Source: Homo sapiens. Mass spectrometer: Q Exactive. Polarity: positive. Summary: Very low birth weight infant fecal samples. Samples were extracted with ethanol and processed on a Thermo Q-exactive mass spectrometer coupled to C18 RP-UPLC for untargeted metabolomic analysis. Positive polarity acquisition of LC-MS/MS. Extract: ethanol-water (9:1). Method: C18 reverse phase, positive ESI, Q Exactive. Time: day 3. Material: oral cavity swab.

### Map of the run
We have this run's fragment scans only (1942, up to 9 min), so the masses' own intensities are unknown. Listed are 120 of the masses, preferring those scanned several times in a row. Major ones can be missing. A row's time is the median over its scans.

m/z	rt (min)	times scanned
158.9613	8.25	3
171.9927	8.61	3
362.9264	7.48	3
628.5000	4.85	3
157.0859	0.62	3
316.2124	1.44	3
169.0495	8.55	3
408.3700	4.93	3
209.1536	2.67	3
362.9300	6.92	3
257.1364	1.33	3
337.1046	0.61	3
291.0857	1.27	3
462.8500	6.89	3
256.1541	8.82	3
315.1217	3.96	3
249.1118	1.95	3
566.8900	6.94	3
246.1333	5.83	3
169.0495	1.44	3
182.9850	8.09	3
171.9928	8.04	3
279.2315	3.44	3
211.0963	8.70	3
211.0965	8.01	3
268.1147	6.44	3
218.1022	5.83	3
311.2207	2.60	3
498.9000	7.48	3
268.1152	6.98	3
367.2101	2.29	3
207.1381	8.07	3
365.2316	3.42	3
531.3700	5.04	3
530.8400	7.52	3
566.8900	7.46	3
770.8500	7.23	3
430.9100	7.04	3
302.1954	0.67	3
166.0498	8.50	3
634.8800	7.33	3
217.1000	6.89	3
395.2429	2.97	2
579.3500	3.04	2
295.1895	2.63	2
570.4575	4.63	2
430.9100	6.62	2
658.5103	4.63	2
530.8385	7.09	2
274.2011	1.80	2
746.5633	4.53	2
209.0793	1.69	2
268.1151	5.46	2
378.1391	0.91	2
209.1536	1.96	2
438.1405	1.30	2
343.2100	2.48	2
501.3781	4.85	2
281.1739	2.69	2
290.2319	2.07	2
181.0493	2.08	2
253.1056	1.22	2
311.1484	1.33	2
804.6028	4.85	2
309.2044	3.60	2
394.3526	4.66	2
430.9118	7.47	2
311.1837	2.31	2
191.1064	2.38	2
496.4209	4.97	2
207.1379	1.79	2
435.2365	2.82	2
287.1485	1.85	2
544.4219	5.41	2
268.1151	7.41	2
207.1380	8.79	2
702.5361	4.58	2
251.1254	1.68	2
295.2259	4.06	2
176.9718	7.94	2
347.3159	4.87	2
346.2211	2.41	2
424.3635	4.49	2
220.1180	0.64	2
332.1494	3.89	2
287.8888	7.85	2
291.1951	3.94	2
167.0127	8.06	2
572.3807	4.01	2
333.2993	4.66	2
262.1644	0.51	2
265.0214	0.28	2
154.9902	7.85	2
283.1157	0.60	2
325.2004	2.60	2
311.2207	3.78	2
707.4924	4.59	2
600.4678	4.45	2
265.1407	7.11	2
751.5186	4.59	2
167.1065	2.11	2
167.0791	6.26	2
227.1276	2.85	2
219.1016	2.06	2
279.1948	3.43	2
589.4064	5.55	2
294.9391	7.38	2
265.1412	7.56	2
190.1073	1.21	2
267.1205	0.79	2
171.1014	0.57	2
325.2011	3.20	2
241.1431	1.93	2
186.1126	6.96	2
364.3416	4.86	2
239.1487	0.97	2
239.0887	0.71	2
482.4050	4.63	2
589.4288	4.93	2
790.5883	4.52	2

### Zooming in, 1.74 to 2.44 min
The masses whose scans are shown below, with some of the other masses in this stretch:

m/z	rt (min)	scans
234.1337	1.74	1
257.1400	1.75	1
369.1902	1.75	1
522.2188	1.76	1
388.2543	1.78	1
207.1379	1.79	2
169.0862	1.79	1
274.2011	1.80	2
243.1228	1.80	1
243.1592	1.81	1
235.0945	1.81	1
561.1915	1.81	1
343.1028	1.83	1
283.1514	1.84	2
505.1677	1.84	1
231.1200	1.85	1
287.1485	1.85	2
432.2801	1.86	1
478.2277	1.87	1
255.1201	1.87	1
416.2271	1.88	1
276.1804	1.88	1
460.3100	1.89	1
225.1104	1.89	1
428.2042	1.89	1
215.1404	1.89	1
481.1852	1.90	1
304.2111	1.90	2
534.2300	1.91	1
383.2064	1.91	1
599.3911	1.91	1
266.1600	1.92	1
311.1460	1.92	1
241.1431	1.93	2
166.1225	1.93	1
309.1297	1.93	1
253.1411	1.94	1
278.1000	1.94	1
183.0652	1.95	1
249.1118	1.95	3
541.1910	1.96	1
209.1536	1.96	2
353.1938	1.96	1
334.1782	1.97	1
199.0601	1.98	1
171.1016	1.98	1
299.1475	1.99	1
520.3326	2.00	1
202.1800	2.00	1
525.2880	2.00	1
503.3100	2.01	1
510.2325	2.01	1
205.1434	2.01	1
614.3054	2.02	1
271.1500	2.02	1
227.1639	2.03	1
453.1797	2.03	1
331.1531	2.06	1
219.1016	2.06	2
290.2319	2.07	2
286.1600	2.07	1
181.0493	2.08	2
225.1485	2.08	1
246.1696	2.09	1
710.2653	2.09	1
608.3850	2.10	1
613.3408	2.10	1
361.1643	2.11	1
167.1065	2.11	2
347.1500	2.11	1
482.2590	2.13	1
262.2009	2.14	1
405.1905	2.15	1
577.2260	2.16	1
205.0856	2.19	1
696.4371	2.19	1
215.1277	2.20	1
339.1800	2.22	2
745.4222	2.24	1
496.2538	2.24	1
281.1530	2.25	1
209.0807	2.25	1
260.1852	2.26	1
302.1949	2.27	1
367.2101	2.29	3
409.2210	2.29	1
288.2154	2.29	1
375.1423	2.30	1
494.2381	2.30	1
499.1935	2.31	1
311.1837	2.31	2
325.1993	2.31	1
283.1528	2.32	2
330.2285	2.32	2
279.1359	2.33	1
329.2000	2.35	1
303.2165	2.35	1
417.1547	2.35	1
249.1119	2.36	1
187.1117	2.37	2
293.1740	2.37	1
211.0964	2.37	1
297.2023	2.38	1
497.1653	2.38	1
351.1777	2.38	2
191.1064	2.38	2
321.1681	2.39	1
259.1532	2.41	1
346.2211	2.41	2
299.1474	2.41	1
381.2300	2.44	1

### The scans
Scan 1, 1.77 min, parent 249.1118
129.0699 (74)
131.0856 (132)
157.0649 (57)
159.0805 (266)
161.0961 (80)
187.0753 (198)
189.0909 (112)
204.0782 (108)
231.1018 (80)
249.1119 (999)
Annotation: Ion formula C14H17O4+; adduct and structure open. (p = 1.00).
Peaks: 129.0699: C10H9+; 131.0856: C10H11+; 157.0649: C11H9O+; 159.0805: C11H11O+; 161.0961: C11H13O+; 187.0753: C12H11O2+; 189.0909: C12H13O2+; 204.0782: C12H12O3+•; 231.1018: C14H15O3+; 249.1119: C14H17O4+ (precursor)

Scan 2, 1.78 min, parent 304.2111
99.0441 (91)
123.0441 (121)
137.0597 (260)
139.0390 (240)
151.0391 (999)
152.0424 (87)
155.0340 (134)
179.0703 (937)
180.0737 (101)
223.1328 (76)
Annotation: Fragments with one fitting formula: 99.0441 C5H7O2+.

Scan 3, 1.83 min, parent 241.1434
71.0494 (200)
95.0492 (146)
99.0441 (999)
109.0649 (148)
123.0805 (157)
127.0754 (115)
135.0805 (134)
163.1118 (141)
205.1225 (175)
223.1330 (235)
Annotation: Ion formula C13H21O4+; adduct and structure open. (p = 0.99).
Peaks: 71.0494: C4H7O+; 95.0492: C6H7O+; 99.0441: C5H7O2+; 109.0649: C7H9O+; 127.0754: C7H11O2+; 163.1118: C11H15O+; 205.1225: C13H17O2+; 223.1330: C13H19O3+

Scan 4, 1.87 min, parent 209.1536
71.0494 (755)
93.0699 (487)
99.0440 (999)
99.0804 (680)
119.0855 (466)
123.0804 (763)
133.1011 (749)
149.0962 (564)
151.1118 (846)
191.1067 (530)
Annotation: Ion formula C13H21O2+; adduct and structure open. (p = 1.00).
Peaks: 71.0494: C4H7O+; 93.0699: C7H9+; 99.0440: C5H7O2+; 99.0804: C6H11O+; 119.0855: C9H11+; 133.1011: C10H13+; 149.0962: C10H13O+; 151.1118: C10H15O+

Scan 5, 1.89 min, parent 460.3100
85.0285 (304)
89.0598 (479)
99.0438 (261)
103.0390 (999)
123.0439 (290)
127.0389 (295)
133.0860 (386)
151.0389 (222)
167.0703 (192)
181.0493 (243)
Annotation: Ion C20H46NO10+, likely [M+NH4]+ of C20H42O10; structure open. (p = 0.79).
Peaks: 85.0285: C4H5O2+; 89.0598: C4H9O2+; 99.0438: C5H7O2+; 103.0390: C4H7O3+; 123.0439: C7H7O2+; 127.0389: C6H7O3+; 133.0860: C6H13O3+; 151.0389: C8H7O3+; 167.0703: C9H11O3+; 181.0493: C9H9O4+

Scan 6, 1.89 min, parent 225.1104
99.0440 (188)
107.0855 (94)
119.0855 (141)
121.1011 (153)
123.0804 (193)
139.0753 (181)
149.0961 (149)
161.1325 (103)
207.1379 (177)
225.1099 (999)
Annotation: Tentative composition C10H18NaO4+. The call may need more than this one scan. (p = 0.61).
Peaks: 99.0440: C5H7O2+; 107.0855: C8H11+; 119.0855: C9H11+; 139.0753: C8H11O2+; 149.0961: C10H13O+; 225.1099: C10H18NaO4+ (precursor)

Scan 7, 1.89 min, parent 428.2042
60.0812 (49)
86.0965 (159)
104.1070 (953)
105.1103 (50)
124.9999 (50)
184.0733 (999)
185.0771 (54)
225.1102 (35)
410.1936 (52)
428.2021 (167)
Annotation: Probably LPC 9:1;O2, C17H34NO9P, as [M+H]+. (p = 0.76).
Peaks: 60.0812: C3H10N+; 86.0965: C5H12N+; 104.1070: C5H14NO+; 124.9999: C2H6O4P+; 184.0733: C5H15NO4P+; 410.1936: C17H33NO8P+; 428.2021: C17H35NO9P+ (precursor)

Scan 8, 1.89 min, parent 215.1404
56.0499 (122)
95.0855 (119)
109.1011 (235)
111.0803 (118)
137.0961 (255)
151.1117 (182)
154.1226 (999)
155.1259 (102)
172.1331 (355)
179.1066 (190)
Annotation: Fragments with one fitting formula: 154.1226 C9H16NO+, 151.1117 C10H15O+, 137.0961 C9H13O+, 109.1011 C8H13+, 95.0855 C7H11+, 56.0499 C3H6N+.

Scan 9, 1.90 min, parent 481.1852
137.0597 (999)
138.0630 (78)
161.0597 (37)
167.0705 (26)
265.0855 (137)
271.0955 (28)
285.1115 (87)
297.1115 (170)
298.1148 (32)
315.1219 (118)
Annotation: Tentative composition C27H29O8+. (p = 0.86).
Peaks: 137.0597: C8H9O2+; 265.0855: C17H13O3+; 285.1115: C17H17O4+; 297.1115: C18H17O4+; 315.1219: C18H19O5+

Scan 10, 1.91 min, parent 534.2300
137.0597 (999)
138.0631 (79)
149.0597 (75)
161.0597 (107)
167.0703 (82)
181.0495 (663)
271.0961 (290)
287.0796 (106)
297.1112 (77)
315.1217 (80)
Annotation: Ion C27H36NO10+, likely [M+NH4]+ of C27H32O10; structure open. (p = 0.77).
Peaks: 137.0597: C8H9O2+; 149.0597: C9H9O2+; 161.0597: C10H9O2+; 167.0703: C9H11O3+; 181.0495: C9H9O4+; 271.0961: C16H15O4+; 287.0796: C15H13NO5+•; 297.1112: C18H17O4+; 315.1217: C18H19O5+
Structure candidates for C27H32O10 [M+NH4]+, most likely first: COc1cc(C(O)C(CO)Oc2ccc(C(O)C(CO)c3ccc(O)c(OC)c3)cc2OC)ccc1O, p=0.18; something else, p=0.82

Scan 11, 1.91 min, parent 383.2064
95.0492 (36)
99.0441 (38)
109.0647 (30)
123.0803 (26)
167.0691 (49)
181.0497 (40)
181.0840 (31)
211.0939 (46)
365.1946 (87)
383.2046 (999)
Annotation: Fragments with one fitting formula: 99.0441 C5H7O2+, 95.0492 C6H7O+.

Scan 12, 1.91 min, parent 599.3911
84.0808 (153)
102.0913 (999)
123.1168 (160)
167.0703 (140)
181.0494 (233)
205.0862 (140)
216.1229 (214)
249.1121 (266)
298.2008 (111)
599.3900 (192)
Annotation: Ranked ion formulas (unconfirmed): C31H55N2O9+ 0.16. Fragments with one fitting formula: 123.1168 C9H15+, 102.0913 C5H12NO+, 84.0808 C5H10N+. Commonly read as 84.0808 (lysine or pipecolate immonium), though other structures fit.

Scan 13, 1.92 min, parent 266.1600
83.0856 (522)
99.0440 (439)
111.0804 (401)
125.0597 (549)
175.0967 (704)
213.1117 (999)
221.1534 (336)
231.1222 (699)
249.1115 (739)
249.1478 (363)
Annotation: A weak lead: MG 8:1;O2, C11H20O6, [M+NH4]+. (p = 0.76).
Peaks: 83.0856: C6H11+; 99.0440: C5H7O2+; 111.0804: C7H11O+; 125.0597: C7H9O2+; 175.0967: C8H15O4+; 213.1117: C11H17O4+; 231.1222: C11H19O5+

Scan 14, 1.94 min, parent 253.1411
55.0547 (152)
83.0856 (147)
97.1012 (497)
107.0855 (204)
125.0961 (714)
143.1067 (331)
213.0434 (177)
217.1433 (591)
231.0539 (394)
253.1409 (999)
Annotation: Tentative composition C12H22NaO4+. The call may need more than this one scan. (p = 0.70).
Peaks: 55.0547: C4H7+; 83.0856: C6H11+; 97.1012: C7H13+; 107.0855: C8H11+; 143.1067: C8H15O2+; 217.1433: C11H21O4+; 253.1409: C12H22NaO4+ (precursor)

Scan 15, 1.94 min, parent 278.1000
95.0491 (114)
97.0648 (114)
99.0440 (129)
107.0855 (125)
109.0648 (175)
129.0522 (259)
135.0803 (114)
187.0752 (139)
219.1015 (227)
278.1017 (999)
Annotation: Fragments with one fitting formula: 109.0648 C7H9O+, 107.0855 C8H11+, 99.0440 C5H7O2+, 97.0648 C6H9O+.

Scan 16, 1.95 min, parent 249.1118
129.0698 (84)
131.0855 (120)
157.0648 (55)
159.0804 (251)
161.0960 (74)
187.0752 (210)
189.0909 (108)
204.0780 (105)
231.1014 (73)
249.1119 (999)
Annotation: Ion formula C14H17O4+; adduct and structure open. (p = 1.00).
Peaks: 129.0698: C10H9+; 131.0855: C10H11+; 157.0648: C11H9O+; 159.0804: C11H11O+; 161.0960: C11H13O+; 187.0752: C12H11O2+; 189.0909: C12H13O2+; 204.0780: C12H12O3+•; 231.1014: C14H15O3+; 249.1119: C14H17O4+ (precursor)

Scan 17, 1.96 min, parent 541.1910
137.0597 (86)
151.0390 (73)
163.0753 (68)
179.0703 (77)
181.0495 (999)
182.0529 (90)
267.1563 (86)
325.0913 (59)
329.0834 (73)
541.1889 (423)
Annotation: Ion C23H34NaO13+, likely [M+Na]+ of C23H34O13; structure open. A better scan would help confirm this. (p = 0.80).
Peaks: 137.0597: C8H9O2+; 151.0390: C8H7O3+; 163.0753: C10H11O2+; 179.0703: C10H11O3+; 181.0495: C9H9O4+; 267.1563: C13H24NaO4+; 325.0913: C15H17O8+; 329.0834: C12H18NaO9+; 541.1889: C23H34NaO13+ (precursor)
Structure candidates for C23H34O13 [M+Na]+, most likely first: COc1cc(CCCO)cc(OC)c1OC1OC(COC(=O)CC(C)(O)CC(=O)O)C(O)C(O)C1O (in silico), p=0.10; something else, p=0.90

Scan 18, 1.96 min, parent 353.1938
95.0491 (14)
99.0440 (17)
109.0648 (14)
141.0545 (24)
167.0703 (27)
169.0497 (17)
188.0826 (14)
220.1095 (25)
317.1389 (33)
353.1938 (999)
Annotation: Tentative composition C17H30NaO6+. A better scan would help confirm this. (p = 0.81).
Peaks: 95.0491: C6H7O+; 99.0440: C5H7O2+; 109.0648: C7H9O+; 141.0545: C7H9O3+; 167.0703: C9H11O3+; 169.0497: C8H9O4+; 188.0826: C12H12O2+•; 353.1938: C17H30NaO6+ (precursor)

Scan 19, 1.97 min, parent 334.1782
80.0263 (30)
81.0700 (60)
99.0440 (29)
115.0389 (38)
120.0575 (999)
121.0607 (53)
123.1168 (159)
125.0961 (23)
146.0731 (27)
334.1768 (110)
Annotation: Ion C16H29ClNO4+, likely [M+H]+ of C16H28ClNO4; structure open. A better scan would help confirm this. (p = 0.71).
Peaks: 81.0700: C6H9+; 120.0575: C5H11ClN+; 123.1168: C9H15+; 334.1768: C16H29ClNO4+ (precursor)
Structure candidates for C16H28ClNO4 [M+H]+, most likely first: CC1(C)CC(OC(=O)CCCC(=O)O)CC(C)(C)N1CCCl (in silico), p=0.10; something else, p=0.90

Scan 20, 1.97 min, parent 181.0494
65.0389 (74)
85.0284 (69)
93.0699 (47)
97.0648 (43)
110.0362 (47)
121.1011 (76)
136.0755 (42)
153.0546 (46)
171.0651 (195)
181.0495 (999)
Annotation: Ion formula C9H9O4+; adduct and structure open. Possibly formed in the source. (p = 1.00).
Peaks: 65.0389: C5H5+; 85.0284: C4H5O2+; 93.0699: C7H9+; 97.0648: C6H9O+; 110.0362: C6H6O2+•; 153.0546: C8H9O3+; 181.0495: C9H9O4+ (precursor)

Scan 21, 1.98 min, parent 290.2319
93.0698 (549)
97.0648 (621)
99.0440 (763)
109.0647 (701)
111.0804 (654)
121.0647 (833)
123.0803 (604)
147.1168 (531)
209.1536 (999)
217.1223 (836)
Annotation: Tentative composition C15H32NO4+. A better scan would help confirm this. (p = 0.72).
Peaks: 93.0698: C7H9+; 97.0648: C6H9O+; 99.0440: C5H7O2+; 109.0647: C7H9O+; 111.0804: C7H11O+; 121.0647: C8H9O+; 147.1168: C11H15+; 209.1536: C13H21O2+

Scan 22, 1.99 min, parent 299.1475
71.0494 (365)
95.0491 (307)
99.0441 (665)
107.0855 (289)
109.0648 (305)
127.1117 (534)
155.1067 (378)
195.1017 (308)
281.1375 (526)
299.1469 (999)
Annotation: Ranked ion formulas (unconfirmed): C15H23O6+ 0.88. If right, neutral C15H22O6, [M+H]+. Assuming C15H23O6+: assigned ions: 281.1375 C15H21O5+, 195.1017 C11H15O3+, 155.1067 C9H15O2+, 127.1117 C8H15O+, 109.0648 C7H9O+, 107.0855 C8H11+, 99.0441 C5H7O2+, 95.0491 C6H7O+, 71.0494 C4H7O+. Precursor loses H2O to 281.1375.

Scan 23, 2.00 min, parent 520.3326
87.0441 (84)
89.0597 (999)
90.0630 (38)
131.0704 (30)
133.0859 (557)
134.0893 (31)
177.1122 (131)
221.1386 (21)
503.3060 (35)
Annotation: undecaethylene glycol, C22H46O12, [M+NH4]+, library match (level 2). SMILES OCCOCCOCCOCCOCCOCCOCCOCCOCCOCCOCCO. Class: Organic oxygen compounds > Organooxygen compounds.
Peaks: 87.0441: C4H7O2+; 89.0597: C4H9O2+ (piece *CCOCCO); 131.0704: C6H11O3+; 133.0859: C6H13O3+ (piece *CCOCCOCCO); 177.1122: C8H17O4+ (piece *CCOCCOCCOCCO); 221.1386: C10H21O5+ (piece *CCOCCOCCOCCOCCO); 503.3060: C22H47O12+

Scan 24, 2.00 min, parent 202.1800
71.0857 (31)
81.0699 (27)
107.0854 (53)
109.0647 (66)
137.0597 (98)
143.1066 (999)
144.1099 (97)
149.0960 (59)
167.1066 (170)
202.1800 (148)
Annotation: [M]+ of C11H24NO2, probably Hexanoylcholine, CCCCCC(=O)OCC[N+](C)(C)C. (p = 0.71). Likely class: Organonitrogen compounds.
Peaks: 107.0854: C8H11+; 109.0647: C7H9O+; 143.1066: C8H15O2+ (piece *CCOC(=O)CCCCC); 202.1800: C11H24NO2+ (precursor)
Structure candidates for C11H24NO2 [M]+, most likely first: Hexanoylcholine, CCCCCC(=O)OCC[N+](C)(C)C, p=0.71; something else, p=0.29

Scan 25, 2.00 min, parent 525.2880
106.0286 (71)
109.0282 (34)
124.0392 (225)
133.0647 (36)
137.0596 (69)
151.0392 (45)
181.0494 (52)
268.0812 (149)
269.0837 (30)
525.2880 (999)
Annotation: Comes out with scan 23, and together they fit one molecule, C22H46O12, as [M+NH4]+ there and [M+Na]+ here. Going by this scan only: Tentative composition C24H45O12+. A better scan would help confirm this.

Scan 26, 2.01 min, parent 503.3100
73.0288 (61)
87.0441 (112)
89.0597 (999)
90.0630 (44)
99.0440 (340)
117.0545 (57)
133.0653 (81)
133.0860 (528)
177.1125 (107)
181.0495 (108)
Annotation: Ranked ion formulas (unconfirmed): C28H43N2O6+ 0.16. Fragments with one fitting formula: 133.0860 C6H13O3+, 117.0545 C5H9O3+, 99.0440 C5H7O2+, 89.0597 C4H9O2+, 87.0441 C4H7O2+, 73.0288 C3H5O2+. Commonly read as 133.0860 (polyethylene glycol unit), 89.0597 (polyethylene glycol unit), though other structures fit.

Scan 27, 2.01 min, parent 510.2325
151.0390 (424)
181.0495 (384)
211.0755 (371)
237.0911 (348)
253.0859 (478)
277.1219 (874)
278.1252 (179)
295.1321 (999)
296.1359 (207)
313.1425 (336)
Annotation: Ion C25H36NO10+, likely [M+NH4]+ of C25H32O10; structure open. (p = 0.99).
Peaks: 151.0390: C8H7O3+; 181.0495: C9H9O4+; 211.0755: C14H11O2+; 237.0911: C16H13O2+; 253.0859: C16H13O3+; 277.1219: C19H17O2+; 313.1425: C19H21O4+

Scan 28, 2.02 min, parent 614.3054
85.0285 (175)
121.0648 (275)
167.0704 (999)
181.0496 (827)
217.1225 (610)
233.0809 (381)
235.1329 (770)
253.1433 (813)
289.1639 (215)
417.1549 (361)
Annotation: [M+NH4]+ of C26H44O15; a weak lead is CC(CC=CCC(C)C(CC(=O)O)OC1OC(COC2OC(C)C(O)C(O)C2O)C(O)C(O)C1O)C(O)CC(=O)O or something close to it. (p = 0.51).
Peaks: 85.0285: C4H5O2+; 121.0648: C8H9O+; 167.0704: C9H11O3+; 181.0496: C9H9O4+; 217.1225: C14H17O2+; 233.0809: C13H13O4+; 235.1329: C14H19O3+; 253.1433: C14H21O4+; 289.1639: C14H25O6+
Structure candidates for C26H44O15 [M+NH4]+, most likely first: CC(CC=CCC(C)C(CC(=O)O)OC1OC(COC2OC(C)C(O)C(O)C2O)C(O)C(O)C1O)C(O)CC(=O)O, p=0.12; something else, p=0.88

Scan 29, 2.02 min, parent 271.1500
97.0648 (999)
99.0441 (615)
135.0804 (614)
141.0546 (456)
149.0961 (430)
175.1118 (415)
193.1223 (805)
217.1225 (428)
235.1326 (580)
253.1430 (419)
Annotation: Tentative composition C12H24NaO5+. Possibly formed in the source. (p = 0.75).
Peaks: 97.0648: C6H9O+; 99.0441: C5H7O2+; 141.0546: C7H9O3+; 149.0961: C10H13O+; 175.1118: C12H15O+; 193.1223: C12H17O2+

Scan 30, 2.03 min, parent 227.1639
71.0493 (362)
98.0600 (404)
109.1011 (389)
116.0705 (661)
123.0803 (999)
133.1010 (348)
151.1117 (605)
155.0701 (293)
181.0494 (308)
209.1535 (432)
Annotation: Ion C13H23O3+, likely [M+H]+ of C13H22O3; structure open. (p = 0.96).
Peaks: 71.0493: C4H7O+; 109.1011: C8H13+; 133.1010: C10H13+; 151.1117: C10H15O+; 155.0701: C8H11O3+; 209.1535: C13H21O2+

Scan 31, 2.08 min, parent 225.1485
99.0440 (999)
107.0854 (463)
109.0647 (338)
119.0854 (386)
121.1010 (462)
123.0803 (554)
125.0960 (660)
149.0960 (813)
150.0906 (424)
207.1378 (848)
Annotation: Ion C13H21O3+, likely [M+H]+ of C13H20O3; structure open. (p = 0.88).
Peaks: 99.0440: C5H7O2+; 107.0854: C8H11+; 109.0647: C7H9O+; 119.0854: C9H11+; 149.0960: C10H13O+; 207.1378: C13H19O2+

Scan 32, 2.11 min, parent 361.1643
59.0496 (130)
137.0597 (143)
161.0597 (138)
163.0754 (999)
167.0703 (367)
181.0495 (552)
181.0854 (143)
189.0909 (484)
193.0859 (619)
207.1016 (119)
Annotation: Ion formula C20H25O6+; adduct and structure open. (p = 1.00).
Peaks: 59.0496: C3H7O+; 137.0597: C8H9O2+; 161.0597: C10H9O2+; 163.0754: C10H11O2+; 167.0703: C9H11O3+; 181.0495: C9H9O4+; 181.0854: C10H13O3+; 189.0909: C12H13O2+; 193.0859: C11H13O3+; 207.1016: C12H15O3+

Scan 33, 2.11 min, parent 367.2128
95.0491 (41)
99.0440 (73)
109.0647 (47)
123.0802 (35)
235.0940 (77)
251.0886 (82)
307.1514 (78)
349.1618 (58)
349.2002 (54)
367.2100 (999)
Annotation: Ion C20H31O6+, likely [M+H]+ of C20H30O6; structure open. A better scan would help confirm this. (p = 0.75).
Peaks: 95.0491: C6H7O+; 99.0440: C5H7O2+; 109.0647: C7H9O+; 349.2002: C20H29O5+; 367.2100: C20H31O6+ (precursor)

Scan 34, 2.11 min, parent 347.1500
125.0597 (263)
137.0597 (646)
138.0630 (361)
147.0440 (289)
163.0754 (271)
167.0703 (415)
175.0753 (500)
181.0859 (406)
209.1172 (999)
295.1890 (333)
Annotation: Ion C19H23O6+, likely [M+H]+ of C19H22O6; structure open. (p = 0.80).
Peaks: 125.0597: C7H9O2+; 137.0597: C8H9O2+; 147.0440: C9H7O2+; 163.0754: C10H11O2+; 167.0703: C9H11O3+; 175.0753: C11H11O2+; 181.0859: C10H13O3+; 209.1172: C12H17O3+

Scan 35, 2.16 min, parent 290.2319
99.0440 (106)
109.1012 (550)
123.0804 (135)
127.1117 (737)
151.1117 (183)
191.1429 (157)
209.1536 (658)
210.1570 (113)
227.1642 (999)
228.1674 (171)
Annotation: Ion C15H32NO4+, likely [M+NH4]+ of C15H28O4; structure open. (p = 0.85).
Peaks: 99.0440: C5H7O2+; 109.1012: C8H13+; 127.1117: C8H15O+; 151.1117: C10H15O+; 191.1429: C13H19O+; 209.1536: C13H21O2+; 227.1642: C13H23O3+

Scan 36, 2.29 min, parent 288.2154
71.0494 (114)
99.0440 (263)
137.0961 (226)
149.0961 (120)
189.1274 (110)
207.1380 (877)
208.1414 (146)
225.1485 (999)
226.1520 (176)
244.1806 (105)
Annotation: Ion C15H30NO4+, likely [M+NH4]+ of C15H26O4; structure open. (p = 0.81).
Peaks: 71.0494: C4H7O+; 99.0440: C5H7O2+; 137.0961: C9H13O+; 149.0961: C10H13O+; 189.1274: C13H17O+; 207.1380: C13H19O2+; 225.1485: C13H21O3+

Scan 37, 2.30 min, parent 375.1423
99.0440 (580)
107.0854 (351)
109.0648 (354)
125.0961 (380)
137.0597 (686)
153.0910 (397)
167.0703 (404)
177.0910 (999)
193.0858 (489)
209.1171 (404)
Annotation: Ranked ion formulas (unconfirmed): C20H23O7+ 0.36. Fragments with one fitting formula: 109.0648 C7H9O+, 107.0854 C8H11+, 99.0440 C5H7O2+.

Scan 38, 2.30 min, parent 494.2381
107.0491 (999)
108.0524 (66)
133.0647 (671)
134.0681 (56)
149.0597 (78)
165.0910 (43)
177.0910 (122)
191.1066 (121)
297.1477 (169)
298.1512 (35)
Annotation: 1,7-bis(4-hydroxyphenyl)-5-[(2R,3R,4S,5S,6R)-3,4,5-trihydroxy-6-(hydroxymethyl)oxan-2-yl]oxyheptan-3-one, C25H32O9, [M+NH4]+, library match (level 2). SMILES O=C(CCc1ccc(O)cc1)CC(CCc1ccc(O)cc1)OC1OC(CO)C(O)C(O)C1O Stereochemistry is not determined. Belongs to Phenylpropanoids and polyketides > Diarylheptanoids.
Peaks: 107.0491: C7H7O+; 133.0647: C9H9O+; 149.0597: C9H9O2+; 165.0910: C10H13O2+; 177.0910: C11H13O2+; 191.1066: C12H15O2+; 297.1477: C19H21O3+

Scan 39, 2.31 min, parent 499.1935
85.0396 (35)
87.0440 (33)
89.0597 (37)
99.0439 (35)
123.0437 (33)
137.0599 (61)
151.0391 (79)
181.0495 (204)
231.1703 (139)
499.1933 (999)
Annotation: Appears at about the same time as scan 38, and together they fit one molecule, C25H32O9, as [M+NH4]+ there and [M+Na]+ here. The ion is then C25H32NaO9+.
Peaks: 87.0440: C4H7O2+; 89.0597: C4H9O2+; 99.0439: C5H7O2+; 123.0437: C7H7O2+; 137.0599: C8H9O2+; 151.0391: C8H7O3+; 181.0495: C9H9O4+; 499.1933: C25H32NaO9+ (precursor)

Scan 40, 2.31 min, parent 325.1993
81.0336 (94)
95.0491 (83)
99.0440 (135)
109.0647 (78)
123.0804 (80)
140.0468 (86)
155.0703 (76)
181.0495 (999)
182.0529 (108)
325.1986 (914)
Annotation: Ranked ion formulas (unconfirmed): C18H29O5+ 0.73. Assuming C18H29O5+: fragments: 181.0495 C9H9O4+, 155.0703 C8H11O3+, 109.0647 C7H9O+, 99.0440 C5H7O2+, 95.0491 C6H7O+, 81.0336 C5H5O+.

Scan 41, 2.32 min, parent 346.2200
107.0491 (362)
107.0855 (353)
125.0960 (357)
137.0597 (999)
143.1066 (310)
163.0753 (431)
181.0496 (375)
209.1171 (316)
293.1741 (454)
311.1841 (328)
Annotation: Ion C17H32NO6+, likely [M+NH4]+ of C17H28O6; structure open. (p = 0.89).
Peaks: 107.0491: C7H7O+; 107.0855: C8H11+; 137.0597: C8H9O2+; 143.1066: C8H15O2+; 163.0753: C10H11O2+; 181.0496: C9H9O4+; 293.1741: C17H25O4+; 311.1841: C17H27O5+

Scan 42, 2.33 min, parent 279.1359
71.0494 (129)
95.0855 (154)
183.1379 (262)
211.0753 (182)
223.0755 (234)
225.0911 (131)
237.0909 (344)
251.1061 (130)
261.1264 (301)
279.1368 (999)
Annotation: Ion C19H19O2+, likely [M+H]+ of C19H18O2; structure open. (p = 0.84).
Peaks: 71.0494: C4H7O+; 95.0855: C7H11+; 211.0753: C14H11O2+; 223.0755: C15H11O2+; 225.0911: C15H13O2+; 237.0909: C16H13O2+; 251.1061: C17H15O2+; 261.1264: C19H17O+; 279.1368: C19H19O2+ (precursor)
Structure candidates for C19H18O2 [M+H]+, most likely first: Oc1ccc2cc1-c1cc(ccc1O)CCC=CC=CC2, p=0.20; Oc1ccc2cc1Oc1ccc(cc1)CCC=CC=CC2, p=0.08; something else, p=0.72

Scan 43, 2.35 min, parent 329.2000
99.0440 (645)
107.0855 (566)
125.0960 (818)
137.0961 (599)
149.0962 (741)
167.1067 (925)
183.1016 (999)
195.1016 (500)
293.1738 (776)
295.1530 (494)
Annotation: Fragments with one fitting formula: 149.0962 C10H13O+, 137.0961 C9H13O+, 107.0855 C8H11+, 99.0440 C5H7O2+.

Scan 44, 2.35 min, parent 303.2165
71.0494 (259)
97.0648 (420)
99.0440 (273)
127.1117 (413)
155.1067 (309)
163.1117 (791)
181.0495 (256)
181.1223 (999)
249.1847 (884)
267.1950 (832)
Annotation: Ion C16H31O5+, likely [M+H]+ of C16H30O5; structure open. (p = 0.95).
Peaks: 71.0494: C4H7O+; 97.0648: C6H9O+; 99.0440: C5H7O2+; 127.1117: C8H15O+; 155.1067: C9H15O2+; 163.1117: C11H15O+; 249.1847: C16H25O2+; 267.1950: C16H27O3+

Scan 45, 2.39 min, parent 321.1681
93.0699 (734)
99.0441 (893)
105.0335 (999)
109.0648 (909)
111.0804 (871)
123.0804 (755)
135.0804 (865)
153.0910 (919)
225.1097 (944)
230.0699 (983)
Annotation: Tentative composition C16H26NaO5+. Another ion of the same compound would help confirm this. (p = 0.62).
Peaks: 93.0699: C7H9+; 99.0441: C5H7O2+; 105.0335: C7H5O+; 109.0648: C7H9O+; 111.0804: C7H11O+; 153.0910: C9H13O2+; 225.1097: C10H18NaO4+

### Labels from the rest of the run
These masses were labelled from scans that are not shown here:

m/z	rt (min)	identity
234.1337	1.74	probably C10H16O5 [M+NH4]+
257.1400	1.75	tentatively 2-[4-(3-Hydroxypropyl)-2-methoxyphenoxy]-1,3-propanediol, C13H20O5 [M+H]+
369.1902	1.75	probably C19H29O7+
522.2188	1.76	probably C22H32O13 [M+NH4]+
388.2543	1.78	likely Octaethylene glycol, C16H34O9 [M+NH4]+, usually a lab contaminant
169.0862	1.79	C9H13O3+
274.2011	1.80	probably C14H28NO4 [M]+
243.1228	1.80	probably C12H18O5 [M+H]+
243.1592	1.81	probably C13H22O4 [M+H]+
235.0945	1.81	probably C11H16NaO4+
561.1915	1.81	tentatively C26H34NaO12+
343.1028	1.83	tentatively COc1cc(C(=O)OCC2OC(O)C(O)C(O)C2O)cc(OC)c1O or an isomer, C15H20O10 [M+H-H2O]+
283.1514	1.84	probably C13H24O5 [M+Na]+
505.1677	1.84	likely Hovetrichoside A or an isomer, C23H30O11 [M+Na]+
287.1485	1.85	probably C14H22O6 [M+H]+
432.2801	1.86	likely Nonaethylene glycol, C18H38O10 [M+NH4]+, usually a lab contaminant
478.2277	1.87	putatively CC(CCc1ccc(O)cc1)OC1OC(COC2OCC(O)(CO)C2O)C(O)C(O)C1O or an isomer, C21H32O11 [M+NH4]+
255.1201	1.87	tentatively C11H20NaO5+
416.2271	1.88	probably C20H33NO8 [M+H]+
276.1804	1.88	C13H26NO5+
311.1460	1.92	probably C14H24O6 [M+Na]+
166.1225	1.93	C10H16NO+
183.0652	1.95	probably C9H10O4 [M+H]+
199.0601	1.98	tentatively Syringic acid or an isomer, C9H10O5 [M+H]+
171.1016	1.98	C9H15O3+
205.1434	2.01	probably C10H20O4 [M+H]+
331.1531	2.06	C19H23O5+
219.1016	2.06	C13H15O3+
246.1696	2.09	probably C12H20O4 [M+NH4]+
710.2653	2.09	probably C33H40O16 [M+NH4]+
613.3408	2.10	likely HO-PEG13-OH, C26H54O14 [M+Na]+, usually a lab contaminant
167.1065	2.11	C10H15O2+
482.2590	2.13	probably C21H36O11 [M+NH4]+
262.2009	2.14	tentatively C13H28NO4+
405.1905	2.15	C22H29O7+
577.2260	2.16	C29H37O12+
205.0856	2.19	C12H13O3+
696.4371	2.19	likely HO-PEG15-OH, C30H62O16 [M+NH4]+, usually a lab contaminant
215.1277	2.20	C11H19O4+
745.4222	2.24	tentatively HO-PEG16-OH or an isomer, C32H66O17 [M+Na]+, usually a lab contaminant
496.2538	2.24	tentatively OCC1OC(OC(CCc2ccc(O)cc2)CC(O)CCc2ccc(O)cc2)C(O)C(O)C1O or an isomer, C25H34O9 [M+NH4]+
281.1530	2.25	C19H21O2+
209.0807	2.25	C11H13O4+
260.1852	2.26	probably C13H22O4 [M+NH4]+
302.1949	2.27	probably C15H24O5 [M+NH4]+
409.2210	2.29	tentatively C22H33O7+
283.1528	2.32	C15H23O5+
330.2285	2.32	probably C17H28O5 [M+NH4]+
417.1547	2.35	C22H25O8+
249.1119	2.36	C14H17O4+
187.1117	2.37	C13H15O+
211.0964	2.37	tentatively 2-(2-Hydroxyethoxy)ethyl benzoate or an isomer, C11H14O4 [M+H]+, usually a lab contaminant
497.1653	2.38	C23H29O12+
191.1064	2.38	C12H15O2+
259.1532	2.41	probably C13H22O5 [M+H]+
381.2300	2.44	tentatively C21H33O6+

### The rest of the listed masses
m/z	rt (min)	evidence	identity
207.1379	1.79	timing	probably [M+H-2H2O]+ of the molecule that gives 243.1592 (C13H22O4)
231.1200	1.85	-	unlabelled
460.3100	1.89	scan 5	probably C20H42O10 [M+NH4]+
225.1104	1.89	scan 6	tentatively C10H18NaO4+
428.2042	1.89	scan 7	likely LPC 9:1;O2, C17H34NO9P [M+H]+
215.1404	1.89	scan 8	unlabelled
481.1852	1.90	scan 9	tentatively C27H29O8+
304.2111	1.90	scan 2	unlabelled
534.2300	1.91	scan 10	probably C27H32O10 [M+NH4]+
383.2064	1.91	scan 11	unlabelled
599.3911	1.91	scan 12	unlabelled
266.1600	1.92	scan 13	tentatively MG 8:1;O2, C11H20O6 [M+NH4]+
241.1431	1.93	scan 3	C13H21O4+
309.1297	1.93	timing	probably [M+Na]+ of the molecule that gives 287.1485 (C14H22O6)
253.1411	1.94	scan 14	tentatively C12H22NaO4+
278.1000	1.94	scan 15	unlabelled
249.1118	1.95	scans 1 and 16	C14H17O4+
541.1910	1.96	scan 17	probably C23H34O13 [M+Na]+
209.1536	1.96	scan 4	C13H21O2+
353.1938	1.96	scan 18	tentatively C17H30NaO6+
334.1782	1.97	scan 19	probably C16H28ClNO4 [M+H]+
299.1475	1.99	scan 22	unlabelled
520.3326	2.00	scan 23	putatively undecaethylene glycol, C22H46O12 [M+NH4]+, usually a lab contaminant
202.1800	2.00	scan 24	likely Hexanoylcholine, C11H24NO2 [M]+
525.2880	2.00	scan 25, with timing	tentatively C24H45O12+, though it may just be [M+Na]+ of the molecule that gives 520.3326 (putatively undecaethylene glycol), usually a lab contaminant
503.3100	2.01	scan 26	unlabelled
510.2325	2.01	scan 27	probably C25H32O10 [M+NH4]+
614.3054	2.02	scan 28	tentatively CC(CC=CCC(C)C(CC(=O)O)OC1OC(COC2OC(C)C(O)C(O)C2O)C(O)C(O)C1O)C(O)CC(=O)O or an isomer, C26H44O15 [M+NH4]+
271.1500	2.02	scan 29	tentatively C12H24NaO5+
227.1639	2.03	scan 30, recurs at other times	probably C13H22O3 [M+H]+ (perhaps background, or a peak's tail)
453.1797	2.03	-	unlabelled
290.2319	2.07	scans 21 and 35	probably C15H28O4 [M+NH4]+
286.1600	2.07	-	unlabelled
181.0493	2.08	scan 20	C9H9O4+
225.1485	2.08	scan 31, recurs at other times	probably C13H20O3 [M+H]+ (perhaps background, or a peak's tail)
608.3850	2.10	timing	probably [M+NH4]+ of the molecule that gives 613.3408 (likely HO-PEG13-OH), usually a lab contaminant
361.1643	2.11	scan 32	C20H25O6+
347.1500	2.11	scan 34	probably C19H22O6 [M+H]+
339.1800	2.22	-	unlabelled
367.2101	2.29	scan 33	probably C20H30O6 [M+H]+
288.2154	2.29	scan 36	probably C15H26O4 [M+NH4]+
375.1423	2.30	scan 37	unlabelled
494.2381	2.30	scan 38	putatively 1,7-bis(4-hydroxyphenyl)-5-[(2R,3R,4S,5S,6R)-3,4,5-trihydroxy-6-(hydroxymethyl)oxan-2-yl]oxyheptan-3-one or an isomer, C25H32O9 [M+NH4]+
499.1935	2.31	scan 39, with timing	probably [M+Na]+ of the molecule that gives 494.2381 (C25H32O9)
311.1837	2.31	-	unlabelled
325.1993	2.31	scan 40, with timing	probably [M+Na]+ of the molecule that gives 303.2165 (C16H30O5)
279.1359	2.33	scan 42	probably C19H18O2 [M+H]+
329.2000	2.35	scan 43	unlabelled
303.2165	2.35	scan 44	probably C16H30O5 [M+H]+
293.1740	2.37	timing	probably [M+H-2H2O]+ of the molecule that gives 346.2211 (C17H28O6)
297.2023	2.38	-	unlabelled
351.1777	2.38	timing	probably [M+Na]+ of the molecule that gives 346.2211 (C17H28O6)
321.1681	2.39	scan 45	tentatively C16H26NaO5+
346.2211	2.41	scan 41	probably C17H28O6 [M+NH4]+
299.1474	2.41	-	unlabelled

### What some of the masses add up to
- At 1.81 min, 2 masses probably come from one molecule, C13H22O4: 243.1592 [M+H]+ and 207.1379 [M+H-2H2O]+.
- At 1.85 min, 2 masses probably come from one molecule, C14H22O6: 287.1485 [M+H]+ and 309.1297 [M+Na]+.
- At 2.10 min, 2 masses probably come from one molecule, likely HO-PEG13-OH (C26H54O14), usually a lab contaminant: 613.3408 [M+Na]+ and 608.3850 [M+NH4]+.
- At 2.30 min, 2 masses probably come from one molecule, putatively 1,7-bis(4-hydroxyphenyl)-5-[(2R,3R,4S,5S,6R)-3,4,5-trihydroxy-6-(hydroxymethyl)oxan-2-yl]oxyheptan-3-one or an isomer (C25H32O9): 494.2381 [M+NH4]+ and 499.1935 [M+Na]+.
- At 2.35 min, 2 masses probably come from one molecule, C16H30O5: 303.2165 [M+H]+ and 325.1993 [M+Na]+.
- At 2.41 min, 3 masses probably come from one molecule, C17H28O6: 346.2211 [M+NH4]+, 351.1777 [M+Na]+ and 293.1740 [M+H-2H2O]+.